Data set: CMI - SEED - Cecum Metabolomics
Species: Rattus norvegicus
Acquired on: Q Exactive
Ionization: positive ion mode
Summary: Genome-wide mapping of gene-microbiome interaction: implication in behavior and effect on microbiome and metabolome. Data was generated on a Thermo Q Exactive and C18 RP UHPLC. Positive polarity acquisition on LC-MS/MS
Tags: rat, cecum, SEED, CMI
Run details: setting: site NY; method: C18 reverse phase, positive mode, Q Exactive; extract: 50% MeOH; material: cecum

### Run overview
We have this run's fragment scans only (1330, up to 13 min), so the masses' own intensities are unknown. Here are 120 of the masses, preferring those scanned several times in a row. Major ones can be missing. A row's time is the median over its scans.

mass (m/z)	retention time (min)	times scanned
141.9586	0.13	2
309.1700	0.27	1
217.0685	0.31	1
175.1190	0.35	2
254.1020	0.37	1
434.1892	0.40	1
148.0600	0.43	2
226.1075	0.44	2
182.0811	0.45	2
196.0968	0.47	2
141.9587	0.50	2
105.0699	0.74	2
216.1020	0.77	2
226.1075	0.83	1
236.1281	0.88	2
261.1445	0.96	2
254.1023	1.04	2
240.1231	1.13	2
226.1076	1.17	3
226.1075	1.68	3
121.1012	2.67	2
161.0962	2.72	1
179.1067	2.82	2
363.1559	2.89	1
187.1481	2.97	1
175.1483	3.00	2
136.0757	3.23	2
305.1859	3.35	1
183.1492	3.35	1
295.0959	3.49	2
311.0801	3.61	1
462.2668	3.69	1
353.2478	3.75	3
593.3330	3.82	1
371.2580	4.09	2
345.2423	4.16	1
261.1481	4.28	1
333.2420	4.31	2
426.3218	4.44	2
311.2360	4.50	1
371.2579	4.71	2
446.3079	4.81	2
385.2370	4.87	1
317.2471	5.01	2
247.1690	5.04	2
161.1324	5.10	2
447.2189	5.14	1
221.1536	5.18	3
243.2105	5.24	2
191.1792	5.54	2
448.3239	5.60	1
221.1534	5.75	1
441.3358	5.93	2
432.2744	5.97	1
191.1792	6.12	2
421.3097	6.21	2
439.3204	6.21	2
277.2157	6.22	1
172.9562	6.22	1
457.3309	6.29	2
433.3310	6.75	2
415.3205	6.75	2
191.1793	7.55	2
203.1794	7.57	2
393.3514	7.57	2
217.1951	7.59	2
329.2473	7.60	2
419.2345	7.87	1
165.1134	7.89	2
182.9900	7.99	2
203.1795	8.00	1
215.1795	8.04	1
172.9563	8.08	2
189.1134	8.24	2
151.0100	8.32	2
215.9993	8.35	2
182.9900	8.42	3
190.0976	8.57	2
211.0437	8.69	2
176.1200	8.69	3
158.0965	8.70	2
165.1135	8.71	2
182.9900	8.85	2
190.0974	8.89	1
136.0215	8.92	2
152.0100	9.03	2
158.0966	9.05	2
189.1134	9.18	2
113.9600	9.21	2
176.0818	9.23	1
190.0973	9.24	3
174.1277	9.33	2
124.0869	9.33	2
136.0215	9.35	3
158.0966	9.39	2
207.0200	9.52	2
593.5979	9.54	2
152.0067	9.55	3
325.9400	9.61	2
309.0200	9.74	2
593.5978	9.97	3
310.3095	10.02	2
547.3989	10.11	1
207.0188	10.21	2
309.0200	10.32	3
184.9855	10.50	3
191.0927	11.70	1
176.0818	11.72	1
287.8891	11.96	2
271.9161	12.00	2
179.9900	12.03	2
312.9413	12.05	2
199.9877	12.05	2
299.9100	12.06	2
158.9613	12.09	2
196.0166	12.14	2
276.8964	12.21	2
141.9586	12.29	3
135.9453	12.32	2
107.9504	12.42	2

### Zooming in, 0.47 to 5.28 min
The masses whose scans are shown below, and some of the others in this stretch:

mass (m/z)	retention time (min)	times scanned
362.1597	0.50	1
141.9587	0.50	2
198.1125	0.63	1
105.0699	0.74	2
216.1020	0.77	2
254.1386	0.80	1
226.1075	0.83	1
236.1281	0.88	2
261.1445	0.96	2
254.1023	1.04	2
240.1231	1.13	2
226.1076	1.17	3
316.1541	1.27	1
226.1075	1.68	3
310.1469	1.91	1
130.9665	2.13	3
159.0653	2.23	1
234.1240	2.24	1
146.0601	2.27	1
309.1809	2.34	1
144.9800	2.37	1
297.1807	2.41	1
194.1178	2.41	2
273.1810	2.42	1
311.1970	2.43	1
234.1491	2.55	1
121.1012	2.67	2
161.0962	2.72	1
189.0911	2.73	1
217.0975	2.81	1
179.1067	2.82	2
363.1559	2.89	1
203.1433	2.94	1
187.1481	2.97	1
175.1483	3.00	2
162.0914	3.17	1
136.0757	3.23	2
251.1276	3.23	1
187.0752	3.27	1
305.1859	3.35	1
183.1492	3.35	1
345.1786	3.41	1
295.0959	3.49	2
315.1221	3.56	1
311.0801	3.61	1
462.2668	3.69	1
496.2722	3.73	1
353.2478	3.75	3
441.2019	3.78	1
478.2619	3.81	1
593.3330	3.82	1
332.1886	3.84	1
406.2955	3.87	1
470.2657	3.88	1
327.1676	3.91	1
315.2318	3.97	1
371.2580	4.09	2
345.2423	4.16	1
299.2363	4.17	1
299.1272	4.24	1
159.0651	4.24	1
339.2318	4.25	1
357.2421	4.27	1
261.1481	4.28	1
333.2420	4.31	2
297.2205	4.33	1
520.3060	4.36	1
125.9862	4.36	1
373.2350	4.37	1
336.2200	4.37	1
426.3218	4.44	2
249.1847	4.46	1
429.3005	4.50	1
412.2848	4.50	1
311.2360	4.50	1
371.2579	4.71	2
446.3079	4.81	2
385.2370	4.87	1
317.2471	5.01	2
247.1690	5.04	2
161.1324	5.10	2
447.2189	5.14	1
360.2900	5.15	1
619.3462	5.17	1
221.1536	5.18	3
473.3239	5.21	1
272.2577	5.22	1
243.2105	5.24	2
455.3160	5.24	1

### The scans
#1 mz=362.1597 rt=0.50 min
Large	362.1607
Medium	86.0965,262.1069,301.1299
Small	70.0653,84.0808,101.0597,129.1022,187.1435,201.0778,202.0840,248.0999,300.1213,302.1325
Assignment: Level 4: C19H24NO6+.
Peak assignments: 101.0597 = C5H9O2+; 201.0778 = C12H11NO2+•; 262.1069 = C14H16NO4+; 301.1299 = C17H19NO4+•; 362.1607 = C19H24NO6+ precursor

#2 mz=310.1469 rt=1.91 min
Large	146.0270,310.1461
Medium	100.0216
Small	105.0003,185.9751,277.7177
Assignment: Likely formula C16H23NO3S ([M+H]+, ion C16H24NO3S+). Confidence 0.98. Likely class: Carboxylic acids and derivatives.
Peak assignments: 100.0216 = C4H6NS+; 105.0003 = C3H5O2S+; 146.0270 = C5H8NO2S+; 310.1461 = C16H24NO3S+ precursor
Possible structures for C16H23NO3S [M+H]+ (probability): CCC(C)(C)c1ccc(OCC2NC(C(=O)O)CS2)cc1, p=0.16; Cc1ccc(C(C)(C)C)c(OCC2NC(C(=O)O)CS2)c1, p=0.04; other, p=0.80

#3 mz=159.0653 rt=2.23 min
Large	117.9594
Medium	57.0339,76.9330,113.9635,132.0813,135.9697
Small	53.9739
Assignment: Likely inorganic or metal-containing ion. A better scan would help confirm this. Confidence 0.78.

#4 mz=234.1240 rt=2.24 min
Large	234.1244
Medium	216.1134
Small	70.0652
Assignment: Likely formula C12H15N3O2 ([M+H]+, ion C12H16N3O2+). A better scan would help confirm this. Confidence 0.82.
Peak assignments: 70.0652 = C4H8N+; 216.1134 = C12H14N3O+ (H2O lost); 234.1244 = C12H16N3O2+ precursor

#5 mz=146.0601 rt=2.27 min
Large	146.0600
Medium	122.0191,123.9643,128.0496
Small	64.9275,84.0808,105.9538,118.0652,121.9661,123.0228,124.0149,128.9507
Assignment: Composition C9H8NO+; not identified further.

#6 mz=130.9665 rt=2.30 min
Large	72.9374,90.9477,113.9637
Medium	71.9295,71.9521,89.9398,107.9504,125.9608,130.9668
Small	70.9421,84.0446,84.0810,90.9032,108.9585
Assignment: Likely inorganic or metal-containing ion. Confidence 0.80.

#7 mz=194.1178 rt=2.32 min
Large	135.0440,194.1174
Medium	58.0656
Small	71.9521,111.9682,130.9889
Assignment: Likely formula C11H16NO2 ([M]+, ion C11H16NO2+). Confidence 0.80.
Peak assignments: 58.0656 = C3H8N+; 135.0440 = C8H7O2+ (C3H9N lost); 194.1174 = C11H16NO2+ precursor
Possible structures for C11H16NO2 [M]+ (probability): (4-carboxyphenyl)methyl-trimethylazanium, C[N+](C)(C)Cc1ccc(C(=O)O)cc1, p=0.48; (3-carboxyphenyl)methyl-trimethylazanium, C[N+](C)(C)Cc1cccc(C(=O)O)c1, p=0.03; other, p=0.49

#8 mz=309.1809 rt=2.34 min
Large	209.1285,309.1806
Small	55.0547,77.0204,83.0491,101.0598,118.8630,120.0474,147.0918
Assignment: Ion formula probably C16H25N2O4+. Confidence 0.58.
Peak assignments: 55.0547 = C4H7+; 83.0491 = C5H7O+; 101.0598 = C5H9O2+; 147.0918 = C9H11N2+; 209.1285 = C11H17N2O2+; 309.1806 = C16H25N2O4+ precursor

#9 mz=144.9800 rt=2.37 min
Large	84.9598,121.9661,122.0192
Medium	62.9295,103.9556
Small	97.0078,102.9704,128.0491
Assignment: Likely inorganic or metal-containing ion. Confidence 0.80.

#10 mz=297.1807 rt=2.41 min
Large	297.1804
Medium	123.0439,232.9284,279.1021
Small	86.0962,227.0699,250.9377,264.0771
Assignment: Fragments with one fitting formula: 123.0439 C7H7O2+, 86.0962 C5H12N+.

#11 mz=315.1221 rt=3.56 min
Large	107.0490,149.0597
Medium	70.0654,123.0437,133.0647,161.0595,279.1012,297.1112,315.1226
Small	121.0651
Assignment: Ion C18H19O5+; neutral C18H18O5, RDBE 10; structure open.
Peak assignments: 107.0490 = C7H7O+; 121.0651 = C8H9O+; 123.0437 = C7H7O2+; 133.0647 = C9H9O+; 149.0597 = C9H9O2+; 161.0595 = C10H9O2+; 279.1012 = C18H15O3+ (2 H2O lost); 297.1112 = C18H17O4+ (H2O lost); 315.1226 = C18H19O5+ precursor

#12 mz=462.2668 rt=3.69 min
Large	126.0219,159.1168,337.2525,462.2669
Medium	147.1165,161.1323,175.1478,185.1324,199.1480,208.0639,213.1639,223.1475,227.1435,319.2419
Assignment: Level 3: related to the [M+H-2H2O]+ ion of Taurodeoxycholic acid, CC(CCC(=O)NCCS(=O)(=O)O)C1CCC2C3CCC4CC(O)CCC4(C)C3CC(O)C12C, with -H2 (-2.0157 Da). Ion formula C26H40NO4S+. Treat the relationship as a lead only.
Peak assignments: 126.0219 = C2H8NO3S+; 147.1165 = C11H15+; 159.1168 = C12H15+; 161.1323 = C12H17+; 175.1478 = C13H19+; 185.1324 = C14H17+; 199.1480 = C15H19+; 208.0639 = C7H14NO4S+; 213.1639 = C16H21+; 223.1475 = C17H19+; 227.1435 = C16H19O+; 319.2419 = C24H31+; 337.2525 = C24H33O+; 462.2669 = C26H40NO4S+ precursor

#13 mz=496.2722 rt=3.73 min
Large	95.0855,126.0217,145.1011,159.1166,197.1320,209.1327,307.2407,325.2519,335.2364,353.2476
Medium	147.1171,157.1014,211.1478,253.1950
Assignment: Composition C26H42NO6S+; not identified further. Confidence 1.00. Likely class: Steroids and steroid derivatives.
Peak assignments: 95.0855 = C7H11+; 126.0217 = C2H8NO3S+; 145.1011 = C11H13+; 147.1171 = C11H15+; 157.1014 = C12H13+; 159.1166 = C12H15+; 197.1320 = C15H17+; 209.1327 = C16H17+; 211.1478 = C16H19+; 253.1950 = C19H25+; 325.2519 = C23H33O+; 335.2364 = C24H31O+; 353.2476 = C24H33O2+

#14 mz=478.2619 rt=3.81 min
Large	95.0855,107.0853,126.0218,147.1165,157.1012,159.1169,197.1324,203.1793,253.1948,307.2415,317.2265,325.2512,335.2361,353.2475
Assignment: Composition C26H40NO5S+; not identified further. Confidence 1.00. Likely class: Steroids and steroid derivatives.
Peak assignments: 95.0855 = C7H11+; 107.0853 = C8H11+; 126.0218 = C2H8NO3S+; 147.1165 = C11H15+; 157.1012 = C12H13+; 159.1169 = C12H15+; 197.1324 = C15H17+; 203.1793 = C15H23+; 253.1948 = C19H25+; 307.2415 = C23H31+; 317.2265 = C24H29+; 335.2361 = C24H31O+; 353.2475 = C24H33O2+

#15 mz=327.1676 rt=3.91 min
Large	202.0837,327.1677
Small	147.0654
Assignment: Ion formula probably C17H24N2NaO3+. Confidence 0.69.
Peak assignments: 202.0837 = C10H13NNaO2+; 327.1677 = C17H24N2NaO3+ precursor

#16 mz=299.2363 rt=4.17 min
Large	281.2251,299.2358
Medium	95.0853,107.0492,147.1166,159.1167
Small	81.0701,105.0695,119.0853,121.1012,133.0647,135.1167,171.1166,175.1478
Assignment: Composition C21H31O+; not identified further. Confidence 1.00. Likely class: Steroids and steroid derivatives.
Peak assignments: 81.0701 = C6H9+; 95.0853 = C7H11+; 105.0695 = C8H9+; 107.0492 = C7H7O+; 119.0853 = C9H11+; 121.1012 = C9H13+; 133.0647 = C9H9O+; 135.1167 = C10H15+; 147.1166 = C11H15+; 159.1167 = C12H15+; 171.1166 = C13H15+; 175.1478 = C13H19+; 299.2358 = C21H31O+ precursor
Possible structures (probability): 5beta-pregnan-3,20-dione, CC(=O)C1CCC2C3CCC4CC(=O)CCC4(C)C3CCC12C as [M+H-H2O]+, p=0.14; C=CC1CCC2(C)C(=CCC3C4CCC(=O)C4(C)CCC32)C1 as [M+H]+, p=0.06; C=C1CC2C3CC=C4CC(C)CCC4(C)C3CCC2(C)C1=O as [M+H]+, p=0.04; CC12CCC3C(CCC4CCCCC43C)C1C=CC2=CC=O as [M+H]+, p=0.04; CC1=CC2=CCC3C(CCC4(C)C(C=O)CCC34)C2(C)CC1 as [M+H]+, p=0.04; other, p=0.68

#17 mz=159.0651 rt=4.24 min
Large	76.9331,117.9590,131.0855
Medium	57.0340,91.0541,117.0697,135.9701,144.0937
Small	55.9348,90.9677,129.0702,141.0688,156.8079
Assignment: Ion formula probably C7H11O4+. A better scan would help confirm this.

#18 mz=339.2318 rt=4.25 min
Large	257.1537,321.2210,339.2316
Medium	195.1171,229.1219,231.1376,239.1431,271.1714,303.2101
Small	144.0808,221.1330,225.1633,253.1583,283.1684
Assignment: Ion formula probably C23H31O2+. Confidence 0.81.
Peak assignments: 195.1171 = C15H15+; 221.1330 = C17H17+; 225.1633 = C17H21+; 229.1219 = C15H17O2+; 231.1376 = C15H19O2+; 239.1431 = C17H19O+; 253.1583 = C18H21O+ (C5H10O lost); 257.1537 = C17H21O2+ (C6H10 lost); 283.1684 = C19H23O2+ (C4H8 lost); 303.2101 = C23H27+ (2 H2O lost); 321.2210 = C23H29O+ (H2O lost); 339.2316 = C23H31O2+ precursor

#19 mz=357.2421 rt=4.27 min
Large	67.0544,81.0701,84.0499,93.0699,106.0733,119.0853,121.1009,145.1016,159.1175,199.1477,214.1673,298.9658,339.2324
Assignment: Ion formula probably C23H33O3+. Confidence 0.77.
Peak assignments: 67.0544 = C5H7+; 81.0701 = C6H9+; 93.0699 = C7H9+; 119.0853 = C9H11+; 121.1009 = C9H13+; 145.1016 = C11H13+; 159.1175 = C12H15+; 199.1477 = C15H19+; 339.2324 = C23H31O2+ (H2O lost)
Possible structures (probability): CC12CCC3C(CCC4CC(O)CCC43C)C1=CCC2C1=CCOC1=O as [M+H]+, p=0.13; Digitoxigenin, CC12CCC(O)CC1CCC1C2CCC2(C)C(C3=CC(=O)OC3)CCC12O as [M+H-H2O]+, p=0.08; CC(=O)c1cc2c(o1)CC1CCC3C4CCC(O)C4(C)CCC3C1(C)C2 as [M+H]+, p=0.05; CC12CCC(O)CC1CCC1C2CCC2(C)C(C3=CCOC3=O)CCC12O as [M+H-H2O]+, p=0.05; CC12CCC(O)CC1=CCC1C2CCC2(C)C(C3=CC(=O)OC3)CCC12 as [M+H]+, p=0.04; other, p=0.65

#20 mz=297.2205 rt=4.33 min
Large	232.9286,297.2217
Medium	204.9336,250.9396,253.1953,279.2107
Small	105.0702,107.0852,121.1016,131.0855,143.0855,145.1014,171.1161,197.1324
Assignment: Composition C21H29O+; not identified further. A better scan would help confirm this. Confidence 0.90.
Peak assignments: 105.0702 = C8H9+; 107.0852 = C8H11+; 121.1016 = C9H13+; 131.0855 = C10H11+; 143.0855 = C11H11+; 145.1014 = C11H13+; 171.1161 = C13H15+; 197.1324 = C15H17+; 253.1953 = C19H25+ (C2H4O lost); 279.2107 = C21H27+ (H2O lost); 297.2217 = C21H29O+ precursor
Possible structures (probability): 16-Dehydropregnenolone, CC(=O)C1=CCC2C3CC=C4CC(O)CCC4(C)C3CCC12C as [M+H-H2O]+, p=0.11; CC(=O)C1=CCC2C3=CC=C4CCCCC4(C)C3CCC12C as [M+H]+, p=0.08; CC(O)C1CCC2C3C(=O)C=C4CC(O)CCC4(C)C3CCC12C as [M+H-2H2O]+, p=0.03; other, p=0.78

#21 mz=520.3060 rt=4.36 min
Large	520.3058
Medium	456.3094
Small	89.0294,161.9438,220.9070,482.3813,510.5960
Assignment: Ion formula probably C27H47NNaO5S+. A better scan would help confirm this. Confidence 0.86.
Peak assignments: 456.3094 = C26H43NNaO4+ (CH4OS lost); 520.3058 = C27H47NNaO5S+ precursor

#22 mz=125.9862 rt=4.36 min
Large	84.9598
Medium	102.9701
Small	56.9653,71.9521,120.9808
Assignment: Reads as calcium adduct ion (CaC3H4NO2+). Confidence 0.65.

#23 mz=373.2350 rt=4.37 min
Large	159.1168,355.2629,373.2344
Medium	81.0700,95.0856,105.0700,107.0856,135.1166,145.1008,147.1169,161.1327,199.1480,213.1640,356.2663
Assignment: Ion formula probably C21H34NaO4+. Confidence 0.50.
Peak assignments: 81.0700 = C6H9+; 95.0856 = C7H11+; 105.0700 = C8H9+; 107.0856 = C8H11+; 135.1166 = C10H15+; 145.1008 = C11H13+; 147.1169 = C11H15+; 159.1168 = C12H15+; 161.1327 = C12H17+; 199.1480 = C15H19+; 213.1640 = C16H21+; 373.2344 = C21H34NaO4+ precursor
Possible structures for C21H34O4 [M+Na]+ (probability): Tetrahydrocorticosterone, CC12CC(O)C3C(CCC4CC(O)CCC43C)C1CCC2C(=O)CO, p=0.38; other, p=0.62

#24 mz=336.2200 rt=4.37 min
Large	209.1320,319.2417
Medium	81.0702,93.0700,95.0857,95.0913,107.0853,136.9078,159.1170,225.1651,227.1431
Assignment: Fragments with one fitting formula: 159.1170 C12H15+, 107.0853 C8H11+, 95.0857 C7H11+, 93.0700 C7H9+, 81.0702 C6H9+.

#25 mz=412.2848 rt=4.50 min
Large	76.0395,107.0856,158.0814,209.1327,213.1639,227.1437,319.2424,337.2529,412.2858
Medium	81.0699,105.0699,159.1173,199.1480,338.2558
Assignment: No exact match. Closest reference: glycodeoxycholic acid, CC(CCC(=O)NCC(=O)O)C1CCC2C3CCC4CC(O)CCC4(C)C3CC(O)C12C ([M+H-2H2O]+ 414.3003), shifted by -2.0157 (-H2). That gives C26H38NO3+. Treat the relationship as a lead only.
Peak assignments: 76.0395 = C2H6NO2+; 81.0699 = C6H9+; 105.0699 = C8H9+; 107.0856 = C8H11+; 158.0814 = C7H12NO3+; 159.1173 = C12H15+; 199.1480 = C15H19+; 209.1327 = C16H17+; 213.1639 = C16H21+; 227.1437 = C16H19O+; 319.2424 = C24H31+ (C2H7NO3 lost); 337.2529 = C24H33O+ (C2H5NO2 lost); 412.2858 = C26H38NO3+ precursor

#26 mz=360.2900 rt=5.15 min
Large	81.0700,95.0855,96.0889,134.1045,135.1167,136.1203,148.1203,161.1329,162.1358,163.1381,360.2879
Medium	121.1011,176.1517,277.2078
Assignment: Fragments with one fitting formula: 161.1329 C12H17+, 135.1167 C10H15+, 121.1011 C9H13+, 95.0855 C7H11+, 81.0700 C6H9+.

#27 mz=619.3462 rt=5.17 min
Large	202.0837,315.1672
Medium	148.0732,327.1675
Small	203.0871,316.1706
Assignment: Likely Stercobilinogen, CCC1C(=O)NC(Cc2[nH]c(Cc3[nH]c(CC4NC(=O)C(C)C4CC)c(C)c3CCC(=O)O)c(CCC(=O)O)c2C)C1C (C33H48N4O6, [M+Na]+). Confidence 0.77.
Peak assignments: 148.0732 = C7H11NNaO+; 202.0837 = C10H13NNaO2+; 327.1675 = C17H24N2NaO3+
Possible structures for C33H48N4O6 [M+Na]+ (probability): Stercobilinogen, CCC1C(=O)NC(Cc2[nH]c(Cc3[nH]c(CC4NC(=O)C(C)C4CC)c(C)c3CCC(=O)O)c(CCC(=O)O)c2C)C1C, p=0.77; other, p=0.23

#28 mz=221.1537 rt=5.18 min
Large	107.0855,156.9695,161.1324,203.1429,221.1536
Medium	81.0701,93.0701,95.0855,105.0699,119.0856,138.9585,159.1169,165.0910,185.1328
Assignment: Likely formula C14H20O2 ([M+H]+, ion C14H21O2+). Confidence 0.86.
Peak assignments: 81.0701 = C6H9+; 93.0701 = C7H9+; 95.0855 = C7H11+; 105.0699 = C8H9+; 107.0855 = C8H11+; 119.0856 = C9H11+; 159.1169 = C12H15+ (C2H6O2 lost); 161.1324 = C12H17+ (C2H4O2 lost); 165.0910 = C10H13O2+ (C4H8 lost); 185.1328 = C14H17+ (2 H2O lost); 203.1429 = C14H19O+ (H2O lost); 221.1536 = C14H21O2+ precursor

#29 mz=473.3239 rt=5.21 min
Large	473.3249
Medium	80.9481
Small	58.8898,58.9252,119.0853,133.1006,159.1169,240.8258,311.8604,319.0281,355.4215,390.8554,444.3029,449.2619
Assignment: Ion formula probably C29H45O5+. A better scan would help confirm this.

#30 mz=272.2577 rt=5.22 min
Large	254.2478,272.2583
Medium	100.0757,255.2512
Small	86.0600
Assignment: Likely formula C16H33NO2 ([M+H]+, ion C16H34NO2+). Confidence 0.81.
Peak assignments: 86.0600 = C4H8NO+; 100.0757 = C5H10NO+; 254.2478 = C16H32NO+ (H2O lost); 272.2583 = C16H34NO2+ precursor
Possible structures for C16H33NO2 [M+H]+ (probability): CCCCCCCCCCCCN1CCOC(O)C1 (in silico), p=0.11; other, p=0.89

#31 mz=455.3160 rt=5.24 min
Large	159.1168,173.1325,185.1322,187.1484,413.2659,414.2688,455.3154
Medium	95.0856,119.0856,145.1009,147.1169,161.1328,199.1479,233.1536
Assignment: Composition C29H43O4+; not identified further. A better scan would help confirm this. Confidence 0.97.
Peak assignments: 95.0856 = C7H11+; 119.0856 = C9H11+; 145.1009 = C11H13+; 147.1169 = C11H15+; 159.1168 = C12H15+; 161.1328 = C12H17+; 173.1325 = C13H17+; 185.1322 = C14H17+; 187.1484 = C14H19+; 199.1479 = C15H19+; 233.1536 = C15H21O2+; 455.3154 = C29H43O4+ precursor

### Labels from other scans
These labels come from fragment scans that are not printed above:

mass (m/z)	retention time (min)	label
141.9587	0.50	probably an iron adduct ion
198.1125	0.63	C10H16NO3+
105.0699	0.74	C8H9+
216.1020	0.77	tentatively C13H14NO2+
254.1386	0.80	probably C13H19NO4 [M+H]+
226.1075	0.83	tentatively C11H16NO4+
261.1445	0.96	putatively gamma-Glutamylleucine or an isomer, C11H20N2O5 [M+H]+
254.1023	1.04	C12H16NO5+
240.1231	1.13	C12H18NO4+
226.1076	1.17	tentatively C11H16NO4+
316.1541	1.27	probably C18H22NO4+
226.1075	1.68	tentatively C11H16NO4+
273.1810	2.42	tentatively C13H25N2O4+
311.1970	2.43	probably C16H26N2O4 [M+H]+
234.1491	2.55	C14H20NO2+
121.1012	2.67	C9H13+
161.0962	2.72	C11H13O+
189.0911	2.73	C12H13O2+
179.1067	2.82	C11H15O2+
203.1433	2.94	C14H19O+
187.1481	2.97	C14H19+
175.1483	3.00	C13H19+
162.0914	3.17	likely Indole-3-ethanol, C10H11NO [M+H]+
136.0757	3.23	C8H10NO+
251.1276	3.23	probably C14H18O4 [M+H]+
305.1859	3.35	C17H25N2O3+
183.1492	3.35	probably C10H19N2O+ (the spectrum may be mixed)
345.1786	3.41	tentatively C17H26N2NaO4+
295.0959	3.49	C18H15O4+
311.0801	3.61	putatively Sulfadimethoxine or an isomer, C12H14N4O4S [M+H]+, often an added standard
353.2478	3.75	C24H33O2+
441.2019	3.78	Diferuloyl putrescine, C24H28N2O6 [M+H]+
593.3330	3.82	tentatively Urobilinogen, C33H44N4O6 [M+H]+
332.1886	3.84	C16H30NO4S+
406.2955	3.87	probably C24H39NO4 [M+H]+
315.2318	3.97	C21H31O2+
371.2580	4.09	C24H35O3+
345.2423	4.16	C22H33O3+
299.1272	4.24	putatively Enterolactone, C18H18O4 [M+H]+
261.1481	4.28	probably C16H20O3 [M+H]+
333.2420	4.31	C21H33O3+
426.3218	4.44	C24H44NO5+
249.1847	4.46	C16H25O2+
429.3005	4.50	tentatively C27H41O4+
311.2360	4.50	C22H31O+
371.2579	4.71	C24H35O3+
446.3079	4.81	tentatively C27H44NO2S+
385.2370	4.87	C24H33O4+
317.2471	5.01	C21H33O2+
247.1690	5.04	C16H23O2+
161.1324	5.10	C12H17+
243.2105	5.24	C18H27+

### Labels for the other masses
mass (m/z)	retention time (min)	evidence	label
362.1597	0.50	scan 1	C19H24NO6+
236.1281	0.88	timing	probably [M+H-H2O]+ of the molecule that gives 254.1386 (C13H19NO4)
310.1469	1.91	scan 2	probably C16H23NO3S [M+H]+
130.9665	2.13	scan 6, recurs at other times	probably an inorganic or metal-containing ion (perhaps background, or a peak's tail)
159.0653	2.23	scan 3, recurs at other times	probably an inorganic or metal-containing ion (perhaps background, or a peak's tail)
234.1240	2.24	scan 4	probably C12H15N3O2 [M+H]+
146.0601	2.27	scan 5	probably C9H8NO+
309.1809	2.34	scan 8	tentatively C16H25N2O4+
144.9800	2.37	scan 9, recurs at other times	probably an inorganic or metal-containing ion (perhaps background, or a peak's tail)
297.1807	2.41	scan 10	unknown
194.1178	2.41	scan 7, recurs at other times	probably C11H16NO2 [M]+ (perhaps background, or a peak's tail)
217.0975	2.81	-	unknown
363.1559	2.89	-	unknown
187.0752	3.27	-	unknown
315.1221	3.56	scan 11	C18H19O5+
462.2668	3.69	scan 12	C26H40NO4S+
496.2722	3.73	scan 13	C26H42NO6S+
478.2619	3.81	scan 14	C26H40NO5S+
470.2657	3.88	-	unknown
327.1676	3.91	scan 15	tentatively C17H24N2NaO3+
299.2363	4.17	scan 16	C21H31O+
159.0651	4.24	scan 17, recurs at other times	tentatively C7H11O4+ (perhaps background, or a peak's tail)
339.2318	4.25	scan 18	tentatively C23H31O2+
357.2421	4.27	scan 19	tentatively C23H33O3+
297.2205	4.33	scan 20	probably C21H29O+
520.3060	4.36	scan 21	tentatively C27H47NNaO5S+
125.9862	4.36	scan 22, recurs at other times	probably a calcium adduct ion (perhaps background, or a peak's tail)
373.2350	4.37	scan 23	tentatively C21H34NaO4+
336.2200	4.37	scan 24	unknown
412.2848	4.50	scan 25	C26H38NO3+
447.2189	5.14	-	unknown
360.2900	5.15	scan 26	unknown
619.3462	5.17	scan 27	likely Stercobilinogen, C33H48N4O6 [M+Na]+
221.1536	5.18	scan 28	probably C14H20O2 [M+H]+
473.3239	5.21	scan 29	tentatively C29H45O5+
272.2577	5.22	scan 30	probably C16H33NO2 [M+H]+
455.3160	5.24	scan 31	probably C29H43O4+

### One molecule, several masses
- At 0.80 min, 2 masses probably come from one molecule, C13H19NO4: 254.1386 [M+H]+ and 236.1281 [M+H-H2O]+.